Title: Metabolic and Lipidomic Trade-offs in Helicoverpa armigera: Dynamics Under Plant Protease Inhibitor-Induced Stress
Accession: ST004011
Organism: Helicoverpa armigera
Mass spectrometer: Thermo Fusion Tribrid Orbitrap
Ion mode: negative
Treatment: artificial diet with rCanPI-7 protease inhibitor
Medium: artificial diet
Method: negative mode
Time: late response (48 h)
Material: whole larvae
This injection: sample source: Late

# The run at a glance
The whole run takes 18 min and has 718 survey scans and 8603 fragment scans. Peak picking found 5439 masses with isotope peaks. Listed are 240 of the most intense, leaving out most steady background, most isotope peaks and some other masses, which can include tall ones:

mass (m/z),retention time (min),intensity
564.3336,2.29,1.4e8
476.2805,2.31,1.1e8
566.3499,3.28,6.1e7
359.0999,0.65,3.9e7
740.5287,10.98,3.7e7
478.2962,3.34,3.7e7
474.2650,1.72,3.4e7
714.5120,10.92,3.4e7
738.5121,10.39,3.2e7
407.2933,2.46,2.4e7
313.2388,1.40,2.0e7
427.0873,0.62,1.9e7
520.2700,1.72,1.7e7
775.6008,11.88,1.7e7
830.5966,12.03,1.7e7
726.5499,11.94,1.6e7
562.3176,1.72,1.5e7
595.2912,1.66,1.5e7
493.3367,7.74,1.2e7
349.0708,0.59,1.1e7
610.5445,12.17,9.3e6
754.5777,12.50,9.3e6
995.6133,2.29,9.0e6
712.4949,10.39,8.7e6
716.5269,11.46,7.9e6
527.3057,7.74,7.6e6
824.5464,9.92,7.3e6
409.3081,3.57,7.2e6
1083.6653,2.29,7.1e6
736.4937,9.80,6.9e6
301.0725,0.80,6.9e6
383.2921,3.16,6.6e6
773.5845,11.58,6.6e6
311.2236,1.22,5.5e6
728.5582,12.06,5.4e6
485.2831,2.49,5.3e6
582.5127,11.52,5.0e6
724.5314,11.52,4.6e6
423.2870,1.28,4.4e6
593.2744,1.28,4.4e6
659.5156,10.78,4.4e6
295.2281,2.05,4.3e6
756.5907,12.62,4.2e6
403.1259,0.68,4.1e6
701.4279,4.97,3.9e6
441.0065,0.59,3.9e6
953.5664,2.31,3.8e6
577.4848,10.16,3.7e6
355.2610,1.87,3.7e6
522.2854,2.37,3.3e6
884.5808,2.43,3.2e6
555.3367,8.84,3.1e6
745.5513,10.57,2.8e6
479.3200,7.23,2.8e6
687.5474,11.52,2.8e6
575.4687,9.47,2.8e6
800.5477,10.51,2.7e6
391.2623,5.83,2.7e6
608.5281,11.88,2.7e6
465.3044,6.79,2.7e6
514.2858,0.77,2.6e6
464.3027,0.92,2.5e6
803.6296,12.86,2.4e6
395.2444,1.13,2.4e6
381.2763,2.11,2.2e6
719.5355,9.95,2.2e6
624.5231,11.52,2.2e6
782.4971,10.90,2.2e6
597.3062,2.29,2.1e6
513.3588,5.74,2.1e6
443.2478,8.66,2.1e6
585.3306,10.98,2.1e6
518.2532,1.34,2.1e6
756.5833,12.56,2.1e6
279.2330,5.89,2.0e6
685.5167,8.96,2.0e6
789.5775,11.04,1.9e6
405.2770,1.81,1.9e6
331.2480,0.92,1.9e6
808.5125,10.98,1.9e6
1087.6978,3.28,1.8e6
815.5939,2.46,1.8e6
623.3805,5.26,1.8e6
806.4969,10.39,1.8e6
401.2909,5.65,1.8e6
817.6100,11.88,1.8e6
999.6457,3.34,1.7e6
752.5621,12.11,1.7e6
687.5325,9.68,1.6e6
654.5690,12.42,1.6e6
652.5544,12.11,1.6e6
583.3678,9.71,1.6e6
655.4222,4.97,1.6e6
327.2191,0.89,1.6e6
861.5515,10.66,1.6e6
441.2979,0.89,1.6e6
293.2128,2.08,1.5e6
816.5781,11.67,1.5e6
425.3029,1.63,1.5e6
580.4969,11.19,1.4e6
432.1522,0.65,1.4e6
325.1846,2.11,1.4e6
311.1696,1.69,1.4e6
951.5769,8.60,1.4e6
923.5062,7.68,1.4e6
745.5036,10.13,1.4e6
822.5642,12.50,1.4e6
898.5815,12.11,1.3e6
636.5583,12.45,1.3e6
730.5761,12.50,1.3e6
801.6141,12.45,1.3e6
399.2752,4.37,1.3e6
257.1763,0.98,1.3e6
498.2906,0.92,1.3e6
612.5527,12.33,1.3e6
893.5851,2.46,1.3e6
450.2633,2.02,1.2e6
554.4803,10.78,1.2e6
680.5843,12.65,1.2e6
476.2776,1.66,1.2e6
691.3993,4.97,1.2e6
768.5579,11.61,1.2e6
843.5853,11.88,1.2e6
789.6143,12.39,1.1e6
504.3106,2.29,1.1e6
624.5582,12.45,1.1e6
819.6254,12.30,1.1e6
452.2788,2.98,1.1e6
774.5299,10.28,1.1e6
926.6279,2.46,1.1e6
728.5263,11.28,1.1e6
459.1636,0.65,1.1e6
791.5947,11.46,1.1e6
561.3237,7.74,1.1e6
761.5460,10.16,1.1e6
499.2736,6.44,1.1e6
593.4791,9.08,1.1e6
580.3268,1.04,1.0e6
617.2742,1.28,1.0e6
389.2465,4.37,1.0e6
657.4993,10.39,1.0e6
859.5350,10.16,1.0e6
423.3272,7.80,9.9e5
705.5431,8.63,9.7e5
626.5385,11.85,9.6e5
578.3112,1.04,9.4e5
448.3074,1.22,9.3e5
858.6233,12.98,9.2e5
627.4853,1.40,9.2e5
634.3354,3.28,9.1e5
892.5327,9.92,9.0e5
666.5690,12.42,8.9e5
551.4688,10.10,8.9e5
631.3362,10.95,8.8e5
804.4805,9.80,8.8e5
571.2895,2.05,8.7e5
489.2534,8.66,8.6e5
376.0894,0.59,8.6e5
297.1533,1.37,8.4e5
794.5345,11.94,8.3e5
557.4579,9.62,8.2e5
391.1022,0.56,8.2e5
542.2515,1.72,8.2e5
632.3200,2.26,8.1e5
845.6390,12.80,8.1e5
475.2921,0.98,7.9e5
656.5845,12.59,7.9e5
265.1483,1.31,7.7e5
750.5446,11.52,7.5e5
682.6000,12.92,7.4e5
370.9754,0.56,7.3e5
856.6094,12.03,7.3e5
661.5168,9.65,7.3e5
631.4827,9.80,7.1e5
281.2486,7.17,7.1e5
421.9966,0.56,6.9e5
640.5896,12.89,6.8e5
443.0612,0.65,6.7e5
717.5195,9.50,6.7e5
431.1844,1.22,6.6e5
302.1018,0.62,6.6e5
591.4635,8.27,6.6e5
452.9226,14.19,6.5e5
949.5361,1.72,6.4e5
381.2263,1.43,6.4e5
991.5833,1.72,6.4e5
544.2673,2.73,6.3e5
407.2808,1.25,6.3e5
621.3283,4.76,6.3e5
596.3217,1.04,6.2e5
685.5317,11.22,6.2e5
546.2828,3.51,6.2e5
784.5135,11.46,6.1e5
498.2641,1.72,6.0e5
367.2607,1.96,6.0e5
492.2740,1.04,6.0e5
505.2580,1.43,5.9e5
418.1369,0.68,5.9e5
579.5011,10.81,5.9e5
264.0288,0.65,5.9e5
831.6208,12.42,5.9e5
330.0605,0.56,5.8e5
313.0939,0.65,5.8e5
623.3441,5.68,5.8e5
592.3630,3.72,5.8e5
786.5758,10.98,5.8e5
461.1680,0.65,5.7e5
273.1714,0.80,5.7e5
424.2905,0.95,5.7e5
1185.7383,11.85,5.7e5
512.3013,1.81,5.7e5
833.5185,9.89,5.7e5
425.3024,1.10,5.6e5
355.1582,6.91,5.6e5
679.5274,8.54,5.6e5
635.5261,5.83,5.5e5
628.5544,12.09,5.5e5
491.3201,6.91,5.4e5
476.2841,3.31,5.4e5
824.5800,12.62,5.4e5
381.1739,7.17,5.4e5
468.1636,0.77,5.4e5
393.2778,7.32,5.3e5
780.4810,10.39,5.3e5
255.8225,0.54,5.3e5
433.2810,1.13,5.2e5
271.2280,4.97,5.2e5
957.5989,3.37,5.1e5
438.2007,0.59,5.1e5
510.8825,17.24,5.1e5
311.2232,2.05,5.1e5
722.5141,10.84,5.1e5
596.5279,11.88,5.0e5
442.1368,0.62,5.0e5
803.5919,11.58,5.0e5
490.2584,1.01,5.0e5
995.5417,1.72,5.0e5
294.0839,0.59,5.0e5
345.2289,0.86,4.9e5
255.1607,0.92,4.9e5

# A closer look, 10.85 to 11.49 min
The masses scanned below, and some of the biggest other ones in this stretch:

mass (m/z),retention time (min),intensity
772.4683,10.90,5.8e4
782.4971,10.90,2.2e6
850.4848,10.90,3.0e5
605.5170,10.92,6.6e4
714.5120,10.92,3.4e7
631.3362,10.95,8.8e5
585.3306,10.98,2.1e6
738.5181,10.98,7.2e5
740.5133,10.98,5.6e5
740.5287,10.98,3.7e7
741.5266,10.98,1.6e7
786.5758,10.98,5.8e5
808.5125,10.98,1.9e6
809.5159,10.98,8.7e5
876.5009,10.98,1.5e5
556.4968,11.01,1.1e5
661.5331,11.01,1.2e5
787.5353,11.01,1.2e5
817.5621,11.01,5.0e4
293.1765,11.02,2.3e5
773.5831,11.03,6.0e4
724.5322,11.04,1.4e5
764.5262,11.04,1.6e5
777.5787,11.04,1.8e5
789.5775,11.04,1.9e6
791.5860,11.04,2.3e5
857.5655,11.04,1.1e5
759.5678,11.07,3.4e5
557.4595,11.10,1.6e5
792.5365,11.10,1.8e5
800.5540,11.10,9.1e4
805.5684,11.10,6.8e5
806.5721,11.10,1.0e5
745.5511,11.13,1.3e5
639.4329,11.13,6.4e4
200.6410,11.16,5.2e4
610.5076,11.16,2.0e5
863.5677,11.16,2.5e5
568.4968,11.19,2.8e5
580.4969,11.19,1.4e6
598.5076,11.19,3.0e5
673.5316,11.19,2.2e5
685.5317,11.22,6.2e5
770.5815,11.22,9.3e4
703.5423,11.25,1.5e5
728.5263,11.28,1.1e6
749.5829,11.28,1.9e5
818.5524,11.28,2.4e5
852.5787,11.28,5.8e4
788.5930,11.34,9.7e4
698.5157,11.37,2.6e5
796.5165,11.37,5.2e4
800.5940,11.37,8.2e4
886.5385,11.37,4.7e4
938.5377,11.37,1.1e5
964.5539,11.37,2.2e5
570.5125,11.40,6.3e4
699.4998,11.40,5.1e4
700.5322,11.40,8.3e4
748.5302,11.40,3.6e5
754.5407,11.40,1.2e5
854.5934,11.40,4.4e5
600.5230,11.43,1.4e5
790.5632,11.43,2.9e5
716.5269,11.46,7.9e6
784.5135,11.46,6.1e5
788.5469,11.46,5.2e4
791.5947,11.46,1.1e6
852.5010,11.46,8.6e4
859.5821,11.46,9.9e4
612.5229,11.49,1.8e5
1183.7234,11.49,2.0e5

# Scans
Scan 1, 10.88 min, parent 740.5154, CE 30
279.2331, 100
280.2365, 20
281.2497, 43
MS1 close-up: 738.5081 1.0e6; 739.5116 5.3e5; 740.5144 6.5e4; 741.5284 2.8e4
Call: Likely the lipid PE 36:4 (C41H74NO8P, [M-H]-). The selected precursor is its M+2 isotope peak.

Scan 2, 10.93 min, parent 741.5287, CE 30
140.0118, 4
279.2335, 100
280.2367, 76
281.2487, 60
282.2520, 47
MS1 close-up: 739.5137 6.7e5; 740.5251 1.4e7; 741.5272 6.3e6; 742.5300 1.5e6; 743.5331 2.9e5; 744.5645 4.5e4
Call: Lipid PE 36:3 (C41H76NO8P, [M-H]-); chains and positions are not fixed. The selected precursor is its M+1 isotope peak.

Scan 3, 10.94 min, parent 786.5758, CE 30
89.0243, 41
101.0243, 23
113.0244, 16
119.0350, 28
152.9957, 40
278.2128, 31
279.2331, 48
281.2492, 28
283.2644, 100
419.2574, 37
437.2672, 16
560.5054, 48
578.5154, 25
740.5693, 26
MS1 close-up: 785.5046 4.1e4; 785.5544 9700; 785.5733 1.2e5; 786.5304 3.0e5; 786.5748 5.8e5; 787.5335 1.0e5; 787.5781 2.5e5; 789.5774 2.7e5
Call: Mass differences fit CH2O2 to 740.5693.

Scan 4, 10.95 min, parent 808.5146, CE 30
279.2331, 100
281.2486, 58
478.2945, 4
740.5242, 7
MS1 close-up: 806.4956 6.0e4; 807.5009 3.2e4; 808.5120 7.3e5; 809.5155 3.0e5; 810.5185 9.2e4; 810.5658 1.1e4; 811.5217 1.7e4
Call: Likely the lipid PE 36:3 (C41H76NO8P, [M-H+HCOONa]-). This ion alone may not settle the call.
Assigned peaks: 279.2331 C18H31O2- | 281.2486 C18H33O2-

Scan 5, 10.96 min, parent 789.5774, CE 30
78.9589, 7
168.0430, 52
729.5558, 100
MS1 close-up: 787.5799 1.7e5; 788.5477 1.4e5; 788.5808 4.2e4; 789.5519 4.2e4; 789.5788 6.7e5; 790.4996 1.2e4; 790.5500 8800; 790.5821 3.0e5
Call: Likely the lipid SM 36:2;O3 (C41H81N2O7P, [M+HCOO]-).
Assigned peaks: 78.9589 O3P- | 168.0430 C4H11NO4P- | 729.5558 C40H78N2O7P- loss of C2H4O2

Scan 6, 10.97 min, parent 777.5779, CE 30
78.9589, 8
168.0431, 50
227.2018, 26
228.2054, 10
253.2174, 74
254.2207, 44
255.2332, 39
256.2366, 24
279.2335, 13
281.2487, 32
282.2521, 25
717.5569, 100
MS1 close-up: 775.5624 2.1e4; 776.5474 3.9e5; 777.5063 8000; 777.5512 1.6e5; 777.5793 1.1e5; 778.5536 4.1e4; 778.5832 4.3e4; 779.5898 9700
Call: Tentatively the lipid SM 35:1;O3 (C40H81N2O7P, [M+HCOO]-). The spectrum may be mixed.
Assigned peaks: 78.9589 O3P- | 168.0431 C4H11NO4P- | 227.2018 C14H27O2- | 253.2174 C16H29O2- | 255.2332 C16H31O2- | 279.2335 C18H31O2- | 281.2487 C18H33O2- | 717.5569 C39H78N2O7P- loss of C2H4O2

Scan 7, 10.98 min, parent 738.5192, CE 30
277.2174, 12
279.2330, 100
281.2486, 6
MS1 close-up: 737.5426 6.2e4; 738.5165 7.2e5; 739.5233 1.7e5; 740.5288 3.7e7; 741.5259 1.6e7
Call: Tentative formulas, best first: C41H72NO10-, score 0.46.

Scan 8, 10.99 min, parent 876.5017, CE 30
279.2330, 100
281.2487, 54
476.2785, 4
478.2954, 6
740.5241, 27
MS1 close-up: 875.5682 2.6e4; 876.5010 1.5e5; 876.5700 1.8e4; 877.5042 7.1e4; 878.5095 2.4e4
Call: Tentative composition C45H76NNaO12P-. This ion alone may not settle the call.
Assigned peaks: 279.2330 C18H31O2- | 281.2487 C18H33O2-

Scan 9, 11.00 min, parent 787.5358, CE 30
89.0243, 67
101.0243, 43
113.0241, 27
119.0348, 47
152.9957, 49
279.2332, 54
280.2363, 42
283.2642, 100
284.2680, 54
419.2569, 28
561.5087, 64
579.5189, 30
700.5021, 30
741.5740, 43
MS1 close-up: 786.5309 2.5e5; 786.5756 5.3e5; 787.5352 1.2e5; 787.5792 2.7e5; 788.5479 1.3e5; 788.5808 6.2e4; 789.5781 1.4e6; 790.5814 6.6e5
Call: Ion formula C42H77NO10P-; adduct and structure open. The selected precursor is its M+1 isotope peak. The spectrum may be mixed.

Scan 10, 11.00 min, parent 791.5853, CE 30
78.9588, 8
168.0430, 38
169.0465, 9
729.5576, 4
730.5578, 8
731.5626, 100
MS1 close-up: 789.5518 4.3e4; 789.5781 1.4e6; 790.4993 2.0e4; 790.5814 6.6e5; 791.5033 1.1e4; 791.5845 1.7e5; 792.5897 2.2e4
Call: Tentatively the lipid SM 36:2;O3 (C41H81N2O7P, [M+HCOO]-). The selected precursor is its M+2 isotope peak.

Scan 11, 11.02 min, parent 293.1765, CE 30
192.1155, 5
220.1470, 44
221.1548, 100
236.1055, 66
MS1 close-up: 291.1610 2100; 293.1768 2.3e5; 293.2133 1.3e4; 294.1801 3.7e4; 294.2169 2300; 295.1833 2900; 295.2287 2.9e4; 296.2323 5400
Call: C17H25O4-; most likely C17H26O4 as [M-H]-. No structure assigned.
Assigned peaks: 220.1470 C14H20O2-• | 221.1548 C14H21O2- loss of C3H4O2 | 236.1055 C13H16O4-•
Chance of each structure for C17H26O4 [M-H]-: CC(C)(C)C1=CC(O)(CCC(=O)O)C=C(C(C)(C)C)C1=O (36%) | CCOC(=O)C1=CC(O)(C(C)(C)C)C(=O)C(C(C)(C)C)=C1 (4%) | (3,5-ditert-butyl-4-hydroxyphenyl) 3-hydroxypropanoate, CC(C)(C)c1cc(OC(=O)CCO)cc(C(C)(C)C)c1O (4%) | none of these (56%)

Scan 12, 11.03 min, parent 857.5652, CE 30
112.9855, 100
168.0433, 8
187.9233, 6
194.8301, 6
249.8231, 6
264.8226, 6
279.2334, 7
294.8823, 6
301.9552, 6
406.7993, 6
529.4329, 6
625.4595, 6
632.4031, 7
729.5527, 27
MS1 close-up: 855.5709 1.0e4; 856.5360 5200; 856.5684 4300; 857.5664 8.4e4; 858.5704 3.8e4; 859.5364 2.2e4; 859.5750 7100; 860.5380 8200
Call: Elutes with scan 5, and the two masses fit one molecule, C41H81N2O7P, as [M+HCOO]- there and [M+HCOO+HCOONa]- here. The ion is then C43H83N2NaO11P-.
Assigned peaks: 112.9855 C2H2NaO4- | 279.2334 C18H31O2- | 529.4329 C31H58N2NaO3-

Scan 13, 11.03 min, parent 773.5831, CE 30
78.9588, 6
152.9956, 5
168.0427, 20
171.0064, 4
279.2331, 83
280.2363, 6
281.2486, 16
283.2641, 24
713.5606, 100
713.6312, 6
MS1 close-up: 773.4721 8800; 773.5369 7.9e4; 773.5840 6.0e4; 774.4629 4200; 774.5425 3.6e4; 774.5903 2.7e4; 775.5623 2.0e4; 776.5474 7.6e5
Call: C42H82N2O8P-; most likely C41H81N2O6P as [M+HCOO]-. No structure assigned. Class: Sphingolipids.
Assigned peaks: 78.9588 O3P- | 152.9956 C3H6O5P- | 168.0427 C4H11NO4P- | 171.0064 C3H8O6P- | 279.2331 C18H31O2- | 281.2486 C18H33O2- | 283.2641 C18H35O2- | 713.5606 C40H78N2O6P- loss of C2H4O2

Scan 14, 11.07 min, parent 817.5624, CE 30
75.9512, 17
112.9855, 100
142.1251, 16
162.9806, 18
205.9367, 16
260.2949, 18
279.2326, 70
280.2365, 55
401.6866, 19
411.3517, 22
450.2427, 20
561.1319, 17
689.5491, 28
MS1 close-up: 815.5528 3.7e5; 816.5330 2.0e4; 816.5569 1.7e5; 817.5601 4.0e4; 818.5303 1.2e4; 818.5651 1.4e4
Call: Tentative composition C44H82O11P-. This ion alone may not settle the call. Some main peaks are unassigned, so the spectrum may be mixed.

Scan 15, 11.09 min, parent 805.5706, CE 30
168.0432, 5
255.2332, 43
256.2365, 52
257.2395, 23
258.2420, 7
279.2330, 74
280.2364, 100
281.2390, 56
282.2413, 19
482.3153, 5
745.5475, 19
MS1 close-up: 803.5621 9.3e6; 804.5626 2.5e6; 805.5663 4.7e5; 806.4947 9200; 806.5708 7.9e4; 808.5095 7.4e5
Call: Tentative composition C42H82N2O10P-. This ion alone may not settle the call.
Assigned peaks: 168.0432 C4H11NO4P- | 255.2332 C16H31O2- | 279.2330 C18H31O2- | 482.3153 C26H44NO7- | 745.5475 C40H78N2O8P- loss of C2H4O2

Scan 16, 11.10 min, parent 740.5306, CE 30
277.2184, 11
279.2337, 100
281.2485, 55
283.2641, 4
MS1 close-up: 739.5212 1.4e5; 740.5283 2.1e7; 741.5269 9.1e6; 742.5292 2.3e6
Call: C41H75NO8P-; most likely C41H76NO8P as [M-H]-. No structure assigned. Class: Glycerophospholipids.
Assigned peaks: 277.2184 C18H29O2- | 279.2337 C18H31O2- | 281.2485 C18H33O2- | 283.2641 C18H35O2-

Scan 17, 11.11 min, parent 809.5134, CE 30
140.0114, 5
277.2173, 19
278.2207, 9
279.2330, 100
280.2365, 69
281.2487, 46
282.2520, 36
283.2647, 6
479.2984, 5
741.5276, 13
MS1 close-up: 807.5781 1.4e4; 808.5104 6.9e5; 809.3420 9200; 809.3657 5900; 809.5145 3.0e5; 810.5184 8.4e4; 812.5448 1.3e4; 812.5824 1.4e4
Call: Tentative composition C42H79ClO10P-.
Assigned peaks: 277.2173 C18H29O2- | 279.2330 C18H31O2- | 281.2487 C18H33O2- | 283.2647 C18H35O2-

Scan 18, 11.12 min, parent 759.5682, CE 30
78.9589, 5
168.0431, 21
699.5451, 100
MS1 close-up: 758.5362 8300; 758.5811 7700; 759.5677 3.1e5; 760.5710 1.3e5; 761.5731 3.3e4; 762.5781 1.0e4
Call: Likely the lipid SM 35:2;O2 (C40H79N2O6P, [M+HCOO]-).
Assigned peaks: 78.9589 O3P- | 168.0431 C4H11NO4P- | 699.5451 C39H76N2O6P- loss of C2H4O2

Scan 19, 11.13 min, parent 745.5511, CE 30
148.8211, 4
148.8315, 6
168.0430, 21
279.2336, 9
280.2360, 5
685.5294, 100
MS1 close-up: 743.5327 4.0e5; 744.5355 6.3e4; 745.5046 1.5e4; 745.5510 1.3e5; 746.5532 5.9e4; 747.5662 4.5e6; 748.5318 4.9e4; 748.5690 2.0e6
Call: sphingomyelin; SM 34:2;O2; C39H77N2O6P; [M+HCOO]-.
Assigned peaks: 168.0430 C4H11NO4P- | 279.2336 C18H31O2- | 685.5294 C38H74N2O6P- loss of C2H4O2

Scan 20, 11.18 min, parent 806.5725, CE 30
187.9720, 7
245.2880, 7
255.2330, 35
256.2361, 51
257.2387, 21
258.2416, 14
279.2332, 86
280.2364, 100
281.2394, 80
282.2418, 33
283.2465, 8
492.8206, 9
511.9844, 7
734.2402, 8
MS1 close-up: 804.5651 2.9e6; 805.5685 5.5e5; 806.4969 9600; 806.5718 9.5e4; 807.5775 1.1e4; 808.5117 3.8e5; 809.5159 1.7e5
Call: Tentative composition C46H81NO8P-. Class: Glycerophospholipids. This ion alone may not settle the call.
Assigned peaks: 255.2330 C16H31O2- | 279.2332 C18H31O2-

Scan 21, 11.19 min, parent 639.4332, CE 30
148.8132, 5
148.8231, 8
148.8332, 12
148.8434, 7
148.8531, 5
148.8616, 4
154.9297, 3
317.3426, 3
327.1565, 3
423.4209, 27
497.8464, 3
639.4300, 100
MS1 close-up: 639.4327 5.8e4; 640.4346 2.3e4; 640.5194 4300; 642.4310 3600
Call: Tentative composition C32H63O12-.

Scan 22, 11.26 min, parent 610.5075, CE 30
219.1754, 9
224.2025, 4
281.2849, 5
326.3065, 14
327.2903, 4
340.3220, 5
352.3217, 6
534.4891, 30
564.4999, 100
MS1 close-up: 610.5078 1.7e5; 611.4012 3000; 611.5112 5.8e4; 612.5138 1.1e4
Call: Ion formula C36H68NO6-; adduct and structure open.
Assigned peaks: 219.1754 C15H23O- | 224.2025 C14H26NO- | 281.2849 C19H37O- | 326.3065 C20H40NO2- | 327.2903 C20H39O3- | 340.3220 C21H42NO2- | 352.3217 C22H42NO2- | 534.4891 C34H64NO3- loss of C2H4O3 | 564.4999 C35H66NO4- loss of CH2O2

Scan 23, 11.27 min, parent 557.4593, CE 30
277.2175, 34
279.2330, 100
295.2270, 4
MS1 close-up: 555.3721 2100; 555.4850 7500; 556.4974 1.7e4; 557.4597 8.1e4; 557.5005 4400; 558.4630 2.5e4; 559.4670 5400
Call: Ion formula C36H61O4-; adduct and structure open. Class: Fatty Acyls.
Assigned peaks: 277.2175 C18H29O2- | 279.2330 C18H31O2- | 295.2270 C18H31O3-

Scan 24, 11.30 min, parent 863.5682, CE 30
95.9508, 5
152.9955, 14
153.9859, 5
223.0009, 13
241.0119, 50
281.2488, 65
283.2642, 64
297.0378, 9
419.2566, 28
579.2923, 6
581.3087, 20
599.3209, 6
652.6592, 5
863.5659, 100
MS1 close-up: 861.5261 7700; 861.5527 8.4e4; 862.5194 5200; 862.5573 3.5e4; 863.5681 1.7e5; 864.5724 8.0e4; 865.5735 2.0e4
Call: [M-H]- of PI 18:0_18:1, C45H85O13P (rule-based lipid annotation).
Assigned peaks: 152.9955 C3H6O5P- | 223.0009 C6H8O7P- | 241.0119 C6H10O8P- | 281.2488 C18H33O2- | 283.2642 C18H35O2- | 297.0378 C9H14O9P- | 579.2923 C27H48O11P- | 581.3087 C27H50O11P- | 599.3209 C27H52O12P- | 863.5659 precursor

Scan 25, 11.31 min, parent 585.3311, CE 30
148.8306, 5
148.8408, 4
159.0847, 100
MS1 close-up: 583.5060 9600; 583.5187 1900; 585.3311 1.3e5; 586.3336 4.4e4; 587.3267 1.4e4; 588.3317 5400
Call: Tentative formulas, best first: C27H53O11S-, score 0.16.

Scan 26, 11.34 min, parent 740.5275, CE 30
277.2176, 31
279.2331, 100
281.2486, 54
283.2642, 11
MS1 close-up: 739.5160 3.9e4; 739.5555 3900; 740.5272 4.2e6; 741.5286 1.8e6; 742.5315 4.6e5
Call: phosphatidylethanolamine; PE 18:1_18:2; C41H76NO8P; [M-H]-.
Assigned peaks: 277.2176 C18H29O2- | 279.2331 C18H31O2- | 281.2486 C18H33O2- | 283.2642 C18H35O2-

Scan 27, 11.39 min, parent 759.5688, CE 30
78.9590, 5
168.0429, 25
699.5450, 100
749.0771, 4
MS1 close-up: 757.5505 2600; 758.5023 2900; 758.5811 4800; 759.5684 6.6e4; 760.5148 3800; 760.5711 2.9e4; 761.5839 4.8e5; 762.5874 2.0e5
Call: [M+HCOO]- of SM 35:2;O2, C40H79N2O6P (rule-based lipid annotation).
Assigned peaks: 78.9590 O3P- | 168.0429 C4H11NO4P- | 699.5450 C39H76N2O6P- loss of C2H4O2

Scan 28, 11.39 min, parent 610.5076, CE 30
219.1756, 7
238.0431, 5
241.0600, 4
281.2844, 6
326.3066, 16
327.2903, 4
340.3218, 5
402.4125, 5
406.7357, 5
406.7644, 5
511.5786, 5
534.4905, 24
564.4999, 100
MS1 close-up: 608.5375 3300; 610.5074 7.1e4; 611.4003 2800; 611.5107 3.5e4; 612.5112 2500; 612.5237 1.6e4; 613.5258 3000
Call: Ion formula C36H68NO6-; adduct and structure open.
Assigned peaks: 219.1756 C15H23O- | 281.2844 C19H37O- | 326.3066 C20H40NO2- | 327.2903 C20H39O3- | 340.3218 C21H42NO2- | 402.4125 C28H52N- | 534.4905 C34H64NO3- loss of C2H4O3 | 564.4999 C35H66NO4- loss of CH2O2

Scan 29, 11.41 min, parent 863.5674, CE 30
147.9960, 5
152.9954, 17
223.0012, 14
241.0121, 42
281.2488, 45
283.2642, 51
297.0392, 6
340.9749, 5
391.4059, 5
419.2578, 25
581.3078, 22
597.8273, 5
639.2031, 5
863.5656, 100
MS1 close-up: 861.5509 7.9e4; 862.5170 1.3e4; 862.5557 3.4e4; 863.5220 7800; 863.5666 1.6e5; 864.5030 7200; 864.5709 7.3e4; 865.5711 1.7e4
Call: Lipid: PI 18:0_18:1 (C45H85O13P, [M-H]-).
Assigned peaks: 152.9954 C3H6O5P- | 223.0012 C6H8O7P- | 241.0121 C6H10O8P- | 281.2488 C18H33O2- | 283.2642 C18H35O2- | 581.3078 C27H50O11P- | 863.5656 precursor

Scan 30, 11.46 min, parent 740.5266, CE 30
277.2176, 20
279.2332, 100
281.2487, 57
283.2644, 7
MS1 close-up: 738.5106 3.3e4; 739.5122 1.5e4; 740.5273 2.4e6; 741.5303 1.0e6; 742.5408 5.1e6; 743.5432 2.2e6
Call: phosphatidylethanolamine; PE 18:1_18:2; C41H76NO8P; [M-H]-.
Assigned peaks: 277.2176 C18H29O2- | 279.2332 C18H31O2- | 281.2487 C18H33O2- | 283.2644 C18H35O2-

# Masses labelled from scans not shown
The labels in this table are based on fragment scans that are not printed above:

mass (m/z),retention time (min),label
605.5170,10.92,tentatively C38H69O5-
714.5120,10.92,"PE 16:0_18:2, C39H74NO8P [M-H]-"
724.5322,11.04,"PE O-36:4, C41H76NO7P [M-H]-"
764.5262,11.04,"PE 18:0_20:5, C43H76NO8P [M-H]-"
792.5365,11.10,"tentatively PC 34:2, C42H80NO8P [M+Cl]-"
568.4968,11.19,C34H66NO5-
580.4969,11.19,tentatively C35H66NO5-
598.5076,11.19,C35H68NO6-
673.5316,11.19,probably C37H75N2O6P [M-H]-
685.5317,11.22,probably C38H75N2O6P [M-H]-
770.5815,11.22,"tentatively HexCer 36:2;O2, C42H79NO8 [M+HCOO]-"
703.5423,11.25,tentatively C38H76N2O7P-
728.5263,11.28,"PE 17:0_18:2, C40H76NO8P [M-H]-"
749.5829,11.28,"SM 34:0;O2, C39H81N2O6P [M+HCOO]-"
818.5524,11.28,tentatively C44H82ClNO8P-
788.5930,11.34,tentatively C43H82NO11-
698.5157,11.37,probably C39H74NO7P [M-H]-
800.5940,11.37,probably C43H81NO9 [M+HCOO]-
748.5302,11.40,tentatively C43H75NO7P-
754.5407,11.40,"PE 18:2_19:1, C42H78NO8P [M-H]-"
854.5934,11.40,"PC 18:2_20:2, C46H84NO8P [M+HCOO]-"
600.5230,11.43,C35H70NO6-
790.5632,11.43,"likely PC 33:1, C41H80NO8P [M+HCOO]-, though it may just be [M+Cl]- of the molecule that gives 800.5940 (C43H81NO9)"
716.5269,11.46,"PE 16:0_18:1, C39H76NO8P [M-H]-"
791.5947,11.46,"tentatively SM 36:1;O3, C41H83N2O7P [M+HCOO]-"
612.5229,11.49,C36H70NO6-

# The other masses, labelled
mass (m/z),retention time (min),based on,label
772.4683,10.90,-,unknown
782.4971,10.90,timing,probably [M-H+HCOONa]- of the molecule that gives 714.5120 (PE 16:0_18:2)
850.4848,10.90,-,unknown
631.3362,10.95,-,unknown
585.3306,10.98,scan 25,unknown
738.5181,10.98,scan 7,unknown
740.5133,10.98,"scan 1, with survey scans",probably an isotope peak of 738.5181
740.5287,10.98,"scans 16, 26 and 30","PE 18:1_18:2, C41H76NO8P [M-H]-"
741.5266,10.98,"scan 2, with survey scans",probably an isotope peak of 740.5287
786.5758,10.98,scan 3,unknown
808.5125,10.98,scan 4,"likely PE 36:3, C41H76NO8P [M-H+HCOONa]-"
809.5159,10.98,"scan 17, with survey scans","probably an isotope peak of 808.5125, and not the ion that its scan alone suggests"
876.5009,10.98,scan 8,tentatively C45H76NNaO12P-
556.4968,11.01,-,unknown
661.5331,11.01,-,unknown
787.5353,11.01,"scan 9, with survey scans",probably an isotope peak of 786.5314
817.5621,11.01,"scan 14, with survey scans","probably an isotope peak of 815.5542, and not the ion that its scan alone suggests"
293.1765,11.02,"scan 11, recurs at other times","probably C17H26O4 [M-H]- (perhaps background, or a peak's tail)"
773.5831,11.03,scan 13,probably C41H81N2O6P [M+HCOO]-
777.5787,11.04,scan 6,"tentatively SM 35:1;O3, C40H81N2O7P [M+HCOO]- (the spectrum may be mixed)"
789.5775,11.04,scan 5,"likely SM 36:2;O3, C41H81N2O7P [M+HCOO]-"
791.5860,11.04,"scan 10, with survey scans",probably an isotope peak of 789.5775
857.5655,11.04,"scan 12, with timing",probably [M+HCOO+HCOONa]- of the molecule that gives 789.5775 (likely SM 36:2;O3)
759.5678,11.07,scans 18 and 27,"likely SM 35:2;O2, C40H79N2O6P [M+HCOO]-"
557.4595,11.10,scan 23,C36H61O4-
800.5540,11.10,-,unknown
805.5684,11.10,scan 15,tentatively C42H82N2O10P-
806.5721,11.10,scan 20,tentatively C46H81NO8P-
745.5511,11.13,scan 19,"SM 34:2;O2, C39H77N2O6P [M+HCOO]-"
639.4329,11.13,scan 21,tentatively C32H63O12-
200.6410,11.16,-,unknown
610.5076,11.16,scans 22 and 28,C36H68NO6-
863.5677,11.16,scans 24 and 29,"PI 18:0_18:1, C45H85O13P [M-H]-"
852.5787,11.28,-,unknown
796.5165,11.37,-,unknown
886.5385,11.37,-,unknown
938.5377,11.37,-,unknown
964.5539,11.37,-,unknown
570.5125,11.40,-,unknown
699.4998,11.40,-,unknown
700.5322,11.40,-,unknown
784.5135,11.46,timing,probably [M-H+HCOONa]- of the molecule that gives 716.5269 (PE 16:0_18:1)
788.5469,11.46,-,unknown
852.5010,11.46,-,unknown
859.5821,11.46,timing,probably [M+HCOO+HCOONa]- of the molecule that gives 791.5947 (tentatively SM 36:1;O3)
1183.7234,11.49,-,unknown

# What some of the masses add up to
- At 10.92 min, 2 masses probably come from one molecule, PE 16:0_18:2 (C39H74NO8P): 714.5120 [M-H]- and 782.4971 [M-H+HCOONa]-.
- At 11.04 min, 2 masses probably come from one molecule, likely SM 36:2;O3 (C41H81N2O7P): 789.5775 [M+HCOO]- and 857.5655 [M+HCOO+HCOONa]-.
- At 11.46 min, 2 masses probably come from one molecule, PE 16:0_18:1 (C39H76NO8P): 716.5269 [M-H]- and 784.5135 [M-H+HCOONa]-.
- At 11.46 min, 2 masses probably come from one molecule, tentatively SM 36:1;O3 (C41H83N2O7P): 791.5947 [M+HCOO]- and 859.5821 [M+HCOO+HCOONa]-.